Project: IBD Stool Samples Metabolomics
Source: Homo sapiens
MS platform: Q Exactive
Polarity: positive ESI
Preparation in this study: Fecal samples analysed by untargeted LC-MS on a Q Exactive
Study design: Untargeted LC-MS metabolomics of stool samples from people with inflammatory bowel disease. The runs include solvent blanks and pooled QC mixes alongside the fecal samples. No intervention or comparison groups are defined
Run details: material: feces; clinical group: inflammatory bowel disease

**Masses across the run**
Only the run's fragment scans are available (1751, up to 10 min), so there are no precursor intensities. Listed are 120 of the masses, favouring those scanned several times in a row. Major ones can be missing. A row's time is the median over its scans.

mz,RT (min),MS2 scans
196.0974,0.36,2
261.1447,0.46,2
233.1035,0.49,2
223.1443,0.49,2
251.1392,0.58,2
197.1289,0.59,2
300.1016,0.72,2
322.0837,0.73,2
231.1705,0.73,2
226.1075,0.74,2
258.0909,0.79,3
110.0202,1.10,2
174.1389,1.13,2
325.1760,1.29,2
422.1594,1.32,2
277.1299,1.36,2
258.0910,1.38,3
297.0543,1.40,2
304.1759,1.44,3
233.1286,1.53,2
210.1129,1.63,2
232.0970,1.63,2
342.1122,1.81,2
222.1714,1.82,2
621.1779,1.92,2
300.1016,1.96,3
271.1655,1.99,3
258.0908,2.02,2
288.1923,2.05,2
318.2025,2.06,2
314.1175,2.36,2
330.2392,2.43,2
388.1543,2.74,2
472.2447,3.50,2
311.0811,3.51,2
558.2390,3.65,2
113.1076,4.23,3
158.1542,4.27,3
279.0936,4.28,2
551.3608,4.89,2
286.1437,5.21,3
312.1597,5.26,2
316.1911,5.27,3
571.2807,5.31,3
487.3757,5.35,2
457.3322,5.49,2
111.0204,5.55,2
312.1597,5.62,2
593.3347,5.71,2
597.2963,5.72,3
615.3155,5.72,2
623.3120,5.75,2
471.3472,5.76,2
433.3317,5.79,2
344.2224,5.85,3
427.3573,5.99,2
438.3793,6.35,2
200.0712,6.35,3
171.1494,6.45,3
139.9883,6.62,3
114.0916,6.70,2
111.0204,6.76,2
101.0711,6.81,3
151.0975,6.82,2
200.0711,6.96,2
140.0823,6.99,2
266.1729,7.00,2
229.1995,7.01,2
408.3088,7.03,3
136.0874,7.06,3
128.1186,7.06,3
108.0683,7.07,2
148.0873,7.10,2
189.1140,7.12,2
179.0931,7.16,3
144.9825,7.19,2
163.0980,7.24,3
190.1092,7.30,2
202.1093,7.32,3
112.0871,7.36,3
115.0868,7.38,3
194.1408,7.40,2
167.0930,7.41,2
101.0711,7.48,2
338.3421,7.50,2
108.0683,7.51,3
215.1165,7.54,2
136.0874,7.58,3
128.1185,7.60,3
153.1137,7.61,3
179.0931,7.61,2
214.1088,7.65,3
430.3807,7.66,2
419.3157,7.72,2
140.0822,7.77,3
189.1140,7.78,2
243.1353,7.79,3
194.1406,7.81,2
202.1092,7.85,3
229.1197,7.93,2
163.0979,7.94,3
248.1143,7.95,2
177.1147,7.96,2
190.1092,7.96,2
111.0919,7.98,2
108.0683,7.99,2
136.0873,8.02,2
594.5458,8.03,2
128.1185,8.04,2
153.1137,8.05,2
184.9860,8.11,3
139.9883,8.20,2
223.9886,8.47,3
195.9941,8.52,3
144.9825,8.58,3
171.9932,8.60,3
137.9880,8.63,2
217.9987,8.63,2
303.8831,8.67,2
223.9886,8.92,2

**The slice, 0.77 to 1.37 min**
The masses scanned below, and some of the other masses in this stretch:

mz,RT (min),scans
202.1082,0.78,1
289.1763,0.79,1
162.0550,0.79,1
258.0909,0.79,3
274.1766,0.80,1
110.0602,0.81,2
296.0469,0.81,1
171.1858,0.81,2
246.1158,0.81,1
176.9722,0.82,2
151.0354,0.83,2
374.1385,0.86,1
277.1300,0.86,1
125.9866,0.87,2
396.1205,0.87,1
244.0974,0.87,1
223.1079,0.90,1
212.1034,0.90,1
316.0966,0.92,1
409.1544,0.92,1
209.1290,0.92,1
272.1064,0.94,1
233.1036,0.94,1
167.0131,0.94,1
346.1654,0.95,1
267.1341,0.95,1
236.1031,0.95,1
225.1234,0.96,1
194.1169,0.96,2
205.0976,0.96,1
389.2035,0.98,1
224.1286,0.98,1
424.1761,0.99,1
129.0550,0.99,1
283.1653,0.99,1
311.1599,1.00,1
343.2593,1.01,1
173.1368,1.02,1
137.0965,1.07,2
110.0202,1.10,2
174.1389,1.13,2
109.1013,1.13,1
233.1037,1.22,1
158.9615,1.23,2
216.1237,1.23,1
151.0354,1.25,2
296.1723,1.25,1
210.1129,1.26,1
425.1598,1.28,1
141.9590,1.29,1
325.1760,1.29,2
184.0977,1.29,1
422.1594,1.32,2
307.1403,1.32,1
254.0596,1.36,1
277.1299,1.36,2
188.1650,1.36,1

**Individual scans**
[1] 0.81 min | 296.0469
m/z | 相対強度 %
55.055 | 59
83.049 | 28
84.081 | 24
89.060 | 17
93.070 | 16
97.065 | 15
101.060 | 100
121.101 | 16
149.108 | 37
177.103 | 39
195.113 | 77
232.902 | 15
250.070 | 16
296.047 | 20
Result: C10H15KN3O3S+; most likely C10H15N3O3S as [M+K]+. No structure assigned. Another ion of the same compound would help confirm this. Confidence 0.88.
Annotated peaks: m/z 55.055 C4H7+ | m/z 83.049 C5H7O+ | m/z 84.081 C5H10N+ | m/z 89.060 C4H9O2+ | m/z 93.070 C7H9+ | m/z 97.065 C6H9O+ | m/z 101.060 C5H9O2+ | m/z 121.101 C9H13+ | m/z 149.108 C9H13N2+ | m/z 177.103 C10H13N2O+ | m/z 195.113 C10H15N2O2+ | m/z 296.047 C10H15KN3O3S+ (precursor)

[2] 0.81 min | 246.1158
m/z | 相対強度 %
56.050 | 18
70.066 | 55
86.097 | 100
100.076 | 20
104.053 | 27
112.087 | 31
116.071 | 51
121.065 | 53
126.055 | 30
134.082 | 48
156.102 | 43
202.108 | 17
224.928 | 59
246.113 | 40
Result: Fragments with one fitting formula: 156.102 C8H14NO2+, 134.082 C5H12NO3+, 126.055 C6H8NO2+, 116.071 C5H10NO2+, 100.076 C5H10NO+, 86.097 C5H12N+, 70.066 C4H8N+, 56.050 C3H6N+. Commonly read as 86.097 (leucine or isoleucine immonium), 70.066 (proline immonium), though other structures fit. Formula: undetermined. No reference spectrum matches.

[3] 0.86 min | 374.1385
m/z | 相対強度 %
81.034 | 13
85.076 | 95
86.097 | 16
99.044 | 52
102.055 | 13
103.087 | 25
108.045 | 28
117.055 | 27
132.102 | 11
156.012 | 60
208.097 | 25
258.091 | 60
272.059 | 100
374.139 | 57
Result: Tentative composition C15H24N3O6S+. Confidence 0.61.
Annotated peaks: m/z 81.034 C5H5O+ | m/z 85.076 C4H9N2+ | m/z 86.097 C5H12N+ | m/z 99.044 C5H7O2+ | m/z 102.055 C4H8NO2+ | m/z 103.087 C4H11N2O+ | m/z 108.045 C6H6NO+ | m/z 117.055 C5H9O3+ | m/z 132.102 C6H14NO2+ | m/z 156.012 C6H6NO2S+ | m/z 208.097 C11H14NO3+ | m/z 258.091 C10H16N3O3S+ | m/z 272.059 C11H14NO5S+ | m/z 374.139 C15H24N3O6S+ (precursor)

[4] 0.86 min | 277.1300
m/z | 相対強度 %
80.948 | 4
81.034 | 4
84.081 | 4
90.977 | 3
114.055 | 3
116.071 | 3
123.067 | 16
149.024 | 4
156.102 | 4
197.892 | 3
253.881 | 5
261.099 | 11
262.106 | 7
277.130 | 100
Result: [M+H]+ of C13H16N4O3; a weak lead is 4-Desmethyltrimethoprim, COc1cc(Cc2cnc(N)nc2N)cc(OC)c1O or something close to it. Confidence 0.51.
Ranked candidates for C13H16N4O3 [M+H]+: 4-Desmethyltrimethoprim, COc1cc(Cc2cnc(N)nc2N)cc(OC)c1O 16% | 3-Desmethyltrimethoprim, COc1cc(Cc2cnc(N)nc2N)cc(O)c1OC 12% | COc1cc(O)c(Cc2cnc(N)nc2N)cc1OC (in silico) 9% | other 63%
Annotated peaks: m/z 81.034 C5H5O+ | m/z 84.081 C5H10N+ | m/z 114.055 C5H8NO2+ | m/z 116.071 C5H10NO2+ | m/z 123.067 C5H7N4+ | m/z 149.024 C8H5O3+ | m/z 156.102 C8H14NO2+ | m/z 261.099 C12H13N4O3+ (CH4 lost) | m/z 262.106 C12H14N4O3+• | m/z 277.130 C13H17N4O3+ (precursor)

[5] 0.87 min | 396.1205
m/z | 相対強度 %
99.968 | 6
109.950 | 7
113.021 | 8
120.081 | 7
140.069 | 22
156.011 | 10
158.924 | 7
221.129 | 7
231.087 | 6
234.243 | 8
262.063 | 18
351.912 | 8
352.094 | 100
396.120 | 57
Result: Fragments with one fitting formula: 120.081 C8H10N+. Formula candidates: C15H23N3NaO6S+ 0.21. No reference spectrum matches.

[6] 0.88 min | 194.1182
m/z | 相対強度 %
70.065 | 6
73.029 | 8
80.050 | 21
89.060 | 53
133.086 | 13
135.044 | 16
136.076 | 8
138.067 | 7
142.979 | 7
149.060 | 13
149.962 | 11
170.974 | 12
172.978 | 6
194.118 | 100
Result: Tentative composition C11H16NO2+. Confidence 0.69.
Annotated peaks: m/z 70.065 C4H8N+ | m/z 73.029 C3H5O2+ | m/z 80.050 C5H6N+ | m/z 135.044 C8H7O2+ (C3H9N lost) | m/z 136.076 C8H10NO+ (C3H6O lost) | m/z 149.060 C9H9O2+ (C2H7N lost) | m/z 194.118 C11H16NO2+ (precursor)

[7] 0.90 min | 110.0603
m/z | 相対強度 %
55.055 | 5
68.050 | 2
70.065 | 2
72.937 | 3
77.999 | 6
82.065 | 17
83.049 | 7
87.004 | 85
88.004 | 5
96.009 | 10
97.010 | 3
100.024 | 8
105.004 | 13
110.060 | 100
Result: Tentative composition C6H8NO+. This scan alone may not settle the call.

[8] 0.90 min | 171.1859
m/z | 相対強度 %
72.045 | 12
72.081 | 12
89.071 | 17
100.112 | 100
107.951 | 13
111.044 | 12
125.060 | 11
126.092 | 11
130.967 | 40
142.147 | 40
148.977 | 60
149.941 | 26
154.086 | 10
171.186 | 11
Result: The ion is C10H23N2+. This scan alone may not settle the call. Much of the strong signal is not assigned to this ion.

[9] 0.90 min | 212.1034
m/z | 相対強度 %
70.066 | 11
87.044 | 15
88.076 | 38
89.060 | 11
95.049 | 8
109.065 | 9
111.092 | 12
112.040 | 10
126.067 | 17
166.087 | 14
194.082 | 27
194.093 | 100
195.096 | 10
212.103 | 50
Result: C9H14N3O3+; most likely C9H13N3O3 as [M+H]+. No structure assigned. Confidence 0.80.
Annotated peaks: m/z 70.066 C4H8N+ | m/z 87.044 C4H7O2+ | m/z 88.076 C4H10NO+ | m/z 89.060 C4H9O2+ | m/z 95.049 C6H7O+ | m/z 109.065 C7H9O+ | m/z 111.092 C6H11N2+ | m/z 112.040 C5H6NO2+ | m/z 126.067 C5H8N3O+ (C4H6O2 lost) | m/z 194.093 C9H12N3O2+ (H2O lost) | m/z 212.103 C9H14N3O3+ (precursor)

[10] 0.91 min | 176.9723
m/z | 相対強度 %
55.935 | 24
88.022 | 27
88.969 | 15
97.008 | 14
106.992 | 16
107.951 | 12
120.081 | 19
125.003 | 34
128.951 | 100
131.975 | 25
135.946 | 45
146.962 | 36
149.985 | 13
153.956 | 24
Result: Reads as inorganic or metal-containing ion. Confidence 0.80.

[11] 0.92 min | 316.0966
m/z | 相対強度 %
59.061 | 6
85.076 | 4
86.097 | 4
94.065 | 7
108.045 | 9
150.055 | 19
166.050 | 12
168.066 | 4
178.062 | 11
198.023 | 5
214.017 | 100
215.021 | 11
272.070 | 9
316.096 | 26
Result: C12H18N3O5S+; most likely C12H17N3O5S as [M+H]+. No structure assigned. Confidence 0.86.
Annotated peaks: m/z 59.061 C2H7N2+ | m/z 86.097 C5H12N+ | m/z 94.065 C6H8N+ | m/z 108.045 C6H6NO+ | m/z 150.055 C8H8NO2+ | m/z 166.050 C8H8NO3+ | m/z 178.062 C8H8N3O2+ | m/z 198.023 C8H8NO3S+ | m/z 214.017 C8H8NO4S+ | m/z 272.070 C10H14N3O4S+ (C2H4O lost) | m/z 316.096 C12H18N3O5S+ (precursor)

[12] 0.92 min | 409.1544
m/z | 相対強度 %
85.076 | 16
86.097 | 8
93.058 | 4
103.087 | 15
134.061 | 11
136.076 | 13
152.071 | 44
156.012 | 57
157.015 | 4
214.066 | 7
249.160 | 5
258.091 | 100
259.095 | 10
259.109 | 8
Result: Tentative composition C18H25N4O5S+. Confidence 0.60.
Annotated peaks: m/z 85.076 C4H9N2+ | m/z 86.097 C5H12N+ | m/z 103.087 C4H11N2O+ | m/z 134.061 C8H8NO+ | m/z 136.076 C8H10NO+ | m/z 152.071 C8H10NO2+ | m/z 156.012 C6H6NO2S+ | m/z 249.160 C14H21N2O2+ | m/z 258.091 C10H16N3O3S+ | m/z 259.109 C14H15N2O3+

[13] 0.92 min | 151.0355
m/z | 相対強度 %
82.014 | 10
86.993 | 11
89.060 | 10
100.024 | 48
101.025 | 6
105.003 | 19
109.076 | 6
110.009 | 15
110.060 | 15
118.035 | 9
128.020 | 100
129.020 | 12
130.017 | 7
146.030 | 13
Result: Reads as magnesium adduct ion (MgC5H7N2O2+). Confidence 0.79.

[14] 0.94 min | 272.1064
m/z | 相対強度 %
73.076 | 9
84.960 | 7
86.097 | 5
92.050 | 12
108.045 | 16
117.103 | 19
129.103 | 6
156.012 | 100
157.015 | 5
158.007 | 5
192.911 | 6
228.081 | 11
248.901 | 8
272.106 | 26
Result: C11H18N3O3S+; most likely C11H17N3O3S as [M+H]+. No structure assigned. Confidence 0.86.
Ranked candidates for C11H17N3O3S [M+H]+: Carbutamide, CCCCNC(=O)NS(=O)(=O)c1ccc(N)cc1 35% | other 65%
Annotated peaks: m/z 73.076 C3H9N2+ | m/z 86.097 C5H12N+ | m/z 92.050 C6H6N+ | m/z 108.045 C6H6NO+ | m/z 117.103 C5H13N2O+ | m/z 129.103 C6H13N2O+ | m/z 156.012 C6H6NO2S+ | m/z 228.081 C9H14N3O2S+ (C2H4O lost) | m/z 272.106 C11H18N3O3S+ (precursor)

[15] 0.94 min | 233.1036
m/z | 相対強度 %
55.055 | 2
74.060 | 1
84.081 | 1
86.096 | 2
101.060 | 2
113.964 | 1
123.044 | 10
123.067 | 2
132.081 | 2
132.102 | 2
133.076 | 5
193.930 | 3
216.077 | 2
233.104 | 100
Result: Tentative composition C11H13N4O2+. Confidence 0.79.
Annotated peaks: m/z 55.055 C4H7+ | m/z 74.060 C3H8NO+ | m/z 84.081 C5H10N+ | m/z 101.060 C5H9O2+ | m/z 123.044 C7H7O2+ | m/z 123.067 C5H7N4+ | m/z 132.081 C9H10N+ | m/z 133.076 C8H9N2+ | m/z 216.077 C11H10N3O2+ (NH3 lost) | m/z 233.104 C11H13N4O2+ (precursor)

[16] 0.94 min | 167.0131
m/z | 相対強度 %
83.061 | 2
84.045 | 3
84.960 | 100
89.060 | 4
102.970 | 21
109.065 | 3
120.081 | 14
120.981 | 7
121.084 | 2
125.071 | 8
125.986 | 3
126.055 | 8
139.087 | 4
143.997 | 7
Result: Reads as calcium adduct ion (CaC5H7N2O2+). Confidence 0.65.

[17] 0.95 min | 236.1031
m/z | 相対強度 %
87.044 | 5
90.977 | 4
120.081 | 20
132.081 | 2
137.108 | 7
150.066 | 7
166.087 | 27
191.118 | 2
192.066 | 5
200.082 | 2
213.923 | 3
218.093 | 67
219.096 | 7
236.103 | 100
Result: C11H14N3O3+; most likely C11H13N3O3 as [M+H]+. No structure assigned. Confidence 0.96.
Ranked candidates for C11H13N3O3 [M+H]+: 4-[(2-oxo-1,3-dihydrobenzimidazol-5-yl)amino]butanoic acid, O=C(O)CCCNc1ccc2[nH]c(=O)[nH]c2c1 49% | other 51%
Annotated peaks: m/z 87.044 C4H7O2+ | m/z 120.081 C8H10N+ | m/z 137.108 C8H13N2+ (C3HNO3 lost) | m/z 150.066 C7H8N3O+ (C4H6O2 lost) | m/z 166.087 C9H12NO2+ (C2H2N2O lost) | m/z 192.066 C10H10NO3+ (CH4N2 lost) | m/z 218.093 C11H12N3O2+ (H2O lost) | m/z 236.103 C11H14N3O3+ (precursor)

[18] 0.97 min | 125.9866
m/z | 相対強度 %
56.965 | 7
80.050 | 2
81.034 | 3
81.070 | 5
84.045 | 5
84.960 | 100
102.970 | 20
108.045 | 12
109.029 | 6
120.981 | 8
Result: Reads as calcium adduct ion (CaC3H4NO2+). Confidence 0.65.

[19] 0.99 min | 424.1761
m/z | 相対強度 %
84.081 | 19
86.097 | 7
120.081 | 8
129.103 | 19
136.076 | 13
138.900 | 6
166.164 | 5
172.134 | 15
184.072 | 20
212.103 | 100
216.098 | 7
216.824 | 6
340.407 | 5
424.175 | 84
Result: Fragments with one fitting formula: 172.134 C9H18NO2+, 136.076 C8H10NO+, 129.103 C6H13N2O+, 120.081 C8H10N+, 86.097 C5H12N+, 84.081 C5H10N+. Commonly read as 84.081 (lysine or pipecolate immonium), though other structures fit. Formula: undetermined. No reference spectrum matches.

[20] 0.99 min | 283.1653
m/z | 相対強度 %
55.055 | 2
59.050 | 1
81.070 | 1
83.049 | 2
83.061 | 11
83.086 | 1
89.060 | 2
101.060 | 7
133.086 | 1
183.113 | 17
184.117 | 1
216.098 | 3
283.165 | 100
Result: Tentative composition C14H23N2O4+. Confidence 0.62.
Ranked candidates for C14H23N2O4 [M]+: Cc1n(CCCCC(=O)O)cc[n+]1CCCCC(=O)O (in silico) 16% | other 84%
Annotated peaks: m/z 55.055 C4H7+ | m/z 83.049 C5H7O+ | m/z 83.061 C4H7N2+ | m/z 101.060 C5H9O2+ | m/z 183.113 C9H15N2O2+ | m/z 283.165 C14H23N2O4+ (precursor)

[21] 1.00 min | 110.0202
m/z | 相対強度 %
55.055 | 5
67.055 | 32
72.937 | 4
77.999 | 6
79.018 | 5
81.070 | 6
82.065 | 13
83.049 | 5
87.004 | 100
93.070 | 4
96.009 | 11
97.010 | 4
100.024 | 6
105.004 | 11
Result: Reads as inorganic or metal-containing ion. This scan alone may not settle the call. Confidence 0.89.

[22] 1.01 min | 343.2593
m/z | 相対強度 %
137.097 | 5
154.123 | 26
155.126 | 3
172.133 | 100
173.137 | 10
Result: The ion is C18H35N2O4+. Confidence 1.00.
Annotated peaks: m/z 137.097 C9H13O+ | m/z 154.123 C9H16NO+ | m/z 172.133 C9H18NO2+

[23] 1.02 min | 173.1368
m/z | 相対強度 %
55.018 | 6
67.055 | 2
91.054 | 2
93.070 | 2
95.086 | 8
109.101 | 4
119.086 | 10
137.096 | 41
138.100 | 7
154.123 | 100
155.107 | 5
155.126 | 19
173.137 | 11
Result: Likely gabapentin, NCC1(CC(=O)O)CCCCC1 (C9H17NO2, [M+H]+). The selected precursor is its M+1 isotope peak. Confidence 0.82.

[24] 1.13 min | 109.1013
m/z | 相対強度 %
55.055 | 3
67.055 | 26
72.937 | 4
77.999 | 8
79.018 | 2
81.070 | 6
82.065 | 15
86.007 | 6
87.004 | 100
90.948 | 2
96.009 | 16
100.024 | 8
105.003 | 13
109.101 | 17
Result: The ion is C8H13+. This scan alone may not settle the call. Much of the strong signal is not assigned to this ion.

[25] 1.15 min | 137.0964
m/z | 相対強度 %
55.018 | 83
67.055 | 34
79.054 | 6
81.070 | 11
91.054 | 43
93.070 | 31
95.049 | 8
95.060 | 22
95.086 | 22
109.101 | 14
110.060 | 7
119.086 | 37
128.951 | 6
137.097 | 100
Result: The ion is C9H13O+. May be an in-source fragment. Confidence 0.99.
Annotated peaks: m/z 55.018 C3H3O+ (C6H10 lost) | m/z 67.055 C5H7+ (C4H6O lost) | m/z 79.054 C6H7+ (C3H6O lost) | m/z 81.070 C6H9+ (C3H4O lost) | m/z 91.054 C7H7+ (C2H6O lost) | m/z 93.070 C7H9+ (C2H4O lost) | m/z 95.049 C6H7O+ (C3H6 lost) | m/z 95.086 C7H11+ (C2H2O lost) | m/z 109.101 C8H13+ (CO lost) | m/z 119.086 C9H11+ (H2O lost) | m/z 137.097 C9H13O+ (precursor)

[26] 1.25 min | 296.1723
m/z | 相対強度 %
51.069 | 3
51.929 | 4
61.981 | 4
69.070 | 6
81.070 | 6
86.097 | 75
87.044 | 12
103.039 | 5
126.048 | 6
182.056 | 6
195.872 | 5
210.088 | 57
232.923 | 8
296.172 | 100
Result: Tentatively Proxifeine, CN(C)CCCOc1nc2c(c(=O)n(C)c(=O)n2C)n1C (C13H21N5O3, [M+H]+). Confidence 0.66.
Ranked candidates for C13H21N5O3 [M+H]+: Proxifeine, CN(C)CCCOc1nc2c(c(=O)n(C)c(=O)n2C)n1C 66% | other 34%
Annotated peaks: m/z 69.070 C5H9+ | m/z 81.070 C6H9+ | m/z 86.097 C5H12N+ | m/z 87.044 C4H7O2+ | m/z 103.039 C4H7O3+ | m/z 182.056 C7H8N3O3+ | m/z 210.088 C9H12N3O3+ (C4H10N2 lost) | m/z 296.172 C13H22N5O3+ (precursor)

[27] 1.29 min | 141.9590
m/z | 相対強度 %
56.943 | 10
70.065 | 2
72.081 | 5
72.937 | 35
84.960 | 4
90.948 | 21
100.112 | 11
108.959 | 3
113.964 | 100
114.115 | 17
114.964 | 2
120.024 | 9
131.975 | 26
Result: Reads as inorganic or metal-containing ion. Confidence 0.80.

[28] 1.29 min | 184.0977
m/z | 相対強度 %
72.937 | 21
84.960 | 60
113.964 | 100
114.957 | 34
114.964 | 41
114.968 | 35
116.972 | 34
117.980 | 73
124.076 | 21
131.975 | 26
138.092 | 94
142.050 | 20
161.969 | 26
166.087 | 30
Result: Tentative composition C9H14NO3+. Much of the strong signal is not assigned to this ion.

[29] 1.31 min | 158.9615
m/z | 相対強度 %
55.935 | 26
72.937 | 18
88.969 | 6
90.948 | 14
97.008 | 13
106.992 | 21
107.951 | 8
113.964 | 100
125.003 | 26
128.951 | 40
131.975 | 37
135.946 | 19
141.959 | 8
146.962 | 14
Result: Reads as salt cluster ion. Confidence 0.80.

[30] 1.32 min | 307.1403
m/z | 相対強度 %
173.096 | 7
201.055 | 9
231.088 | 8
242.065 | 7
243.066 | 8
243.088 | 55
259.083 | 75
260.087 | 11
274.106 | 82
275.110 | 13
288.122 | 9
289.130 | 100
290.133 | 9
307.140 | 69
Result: C14H19N4O4+; most likely C14H18N4O4 as [M+H]+. No structure assigned. Confidence 0.94.
Ranked candidates for C14H18N4O4 [M+H]+: Trimethoprim impurity c, COc1cc(C(O)c2cnc(N)nc2N)cc(OC)c1OC 36% | COc1cc(Cc2cnc(=N)n(O)c2N)cc(OC)c1OC 4% | other 60%
Annotated peaks: m/z 173.096 C12H13O+ | m/z 201.055 C12H9O3+ | m/z 231.088 C11H11N4O2+ (C3H8O2 lost) | m/z 243.088 C12H11N4O2+ | m/z 259.083 C12H11N4O3+ | m/z 274.106 C13H14N4O3+• | m/z 289.130 C14H17N4O3+ (H2O lost) | m/z 307.140 C14H19N4O4+ (precursor)

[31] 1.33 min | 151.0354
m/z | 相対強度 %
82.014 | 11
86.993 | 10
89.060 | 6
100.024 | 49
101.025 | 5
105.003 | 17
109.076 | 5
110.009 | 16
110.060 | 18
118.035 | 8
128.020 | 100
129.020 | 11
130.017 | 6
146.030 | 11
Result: Reads as magnesium adduct ion (MgC5H7N2O2+). Confidence 0.79.

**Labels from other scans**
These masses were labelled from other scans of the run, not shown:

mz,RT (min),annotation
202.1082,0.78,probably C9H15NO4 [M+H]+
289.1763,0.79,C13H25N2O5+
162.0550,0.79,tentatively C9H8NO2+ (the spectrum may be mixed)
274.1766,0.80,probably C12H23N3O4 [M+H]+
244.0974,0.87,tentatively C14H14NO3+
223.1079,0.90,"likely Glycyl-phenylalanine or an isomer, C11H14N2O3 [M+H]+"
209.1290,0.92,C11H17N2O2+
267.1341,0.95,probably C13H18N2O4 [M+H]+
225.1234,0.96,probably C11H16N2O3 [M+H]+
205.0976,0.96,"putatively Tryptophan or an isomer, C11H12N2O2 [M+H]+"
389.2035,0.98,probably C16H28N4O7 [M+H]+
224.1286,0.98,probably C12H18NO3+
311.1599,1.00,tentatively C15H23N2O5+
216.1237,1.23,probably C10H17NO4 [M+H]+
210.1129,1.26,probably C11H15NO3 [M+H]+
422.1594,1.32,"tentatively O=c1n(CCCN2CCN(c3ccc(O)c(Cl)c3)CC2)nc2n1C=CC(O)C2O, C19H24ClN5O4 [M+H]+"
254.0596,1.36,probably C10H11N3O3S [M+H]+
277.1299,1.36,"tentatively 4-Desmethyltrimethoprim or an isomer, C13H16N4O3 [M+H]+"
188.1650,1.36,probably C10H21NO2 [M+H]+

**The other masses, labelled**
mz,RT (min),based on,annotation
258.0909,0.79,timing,probably [M+H]+ of the molecule that gives 296.0469 (C10H15N3O3S)
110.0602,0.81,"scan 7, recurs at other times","tentatively C6H8NO+ (perhaps background, or a peak's tail)"
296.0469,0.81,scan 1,probably C10H15N3O3S [M+K]+
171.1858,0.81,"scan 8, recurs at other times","probably C10H23N2+ (the spectrum may be mixed) (perhaps background, or a peak's tail)"
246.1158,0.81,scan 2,unlabelled
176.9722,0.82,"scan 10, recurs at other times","probably an inorganic or metal-containing ion (perhaps background, or a peak's tail)"
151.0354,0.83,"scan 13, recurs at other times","probably a magnesium adduct ion (perhaps background, or a peak's tail)"
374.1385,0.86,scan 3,tentatively C15H24N3O6S+
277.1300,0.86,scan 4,"tentatively 4-Desmethyltrimethoprim or an isomer, C13H16N4O3 [M+H]+"
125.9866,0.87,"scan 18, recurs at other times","probably a calcium adduct ion (perhaps background, or a peak's tail)"
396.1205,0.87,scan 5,unlabelled
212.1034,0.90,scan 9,probably C9H13N3O3 [M+H]+
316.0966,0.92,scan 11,probably C12H17N3O5S [M+H]+
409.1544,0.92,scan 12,tentatively C18H25N4O5S+
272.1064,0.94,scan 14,probably C11H17N3O3S [M+H]+
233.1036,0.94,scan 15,tentatively C11H13N4O2+
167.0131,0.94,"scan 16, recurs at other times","probably a calcium adduct ion (perhaps background, or a peak's tail)"
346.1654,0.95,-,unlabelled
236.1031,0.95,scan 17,probably C11H13N3O3 [M+H]+
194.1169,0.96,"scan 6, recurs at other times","tentatively C11H16NO2+ (perhaps background, or a peak's tail)"
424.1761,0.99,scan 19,unlabelled
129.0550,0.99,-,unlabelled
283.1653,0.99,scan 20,tentatively C14H23N2O4+
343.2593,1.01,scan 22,C18H35N2O4+
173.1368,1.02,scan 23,perhaps an isotope peak of C9H18NO2+
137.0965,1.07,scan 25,C9H13O+
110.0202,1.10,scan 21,probably an inorganic or metal-containing ion
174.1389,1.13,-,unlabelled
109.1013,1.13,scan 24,probably C8H13+ (the spectrum may be mixed)
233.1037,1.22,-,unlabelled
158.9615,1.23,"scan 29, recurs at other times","probably a salt cluster ion (perhaps background, or a peak's tail)"
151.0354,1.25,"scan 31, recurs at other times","probably a magnesium adduct ion (perhaps background, or a peak's tail)"
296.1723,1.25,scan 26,"tentatively Proxifeine, C13H21N5O3 [M+H]+"
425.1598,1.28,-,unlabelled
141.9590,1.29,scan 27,probably an inorganic or metal-containing ion
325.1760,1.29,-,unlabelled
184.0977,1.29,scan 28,tentatively C9H14NO3+ (the spectrum may be mixed)
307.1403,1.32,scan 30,probably C14H18N4O4 [M+H]+

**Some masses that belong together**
- At 0.81 min, 2 masses probably come from one molecule, C10H15N3O3S: 296.0469 [M+K]+ and 258.0909 [M+H]+.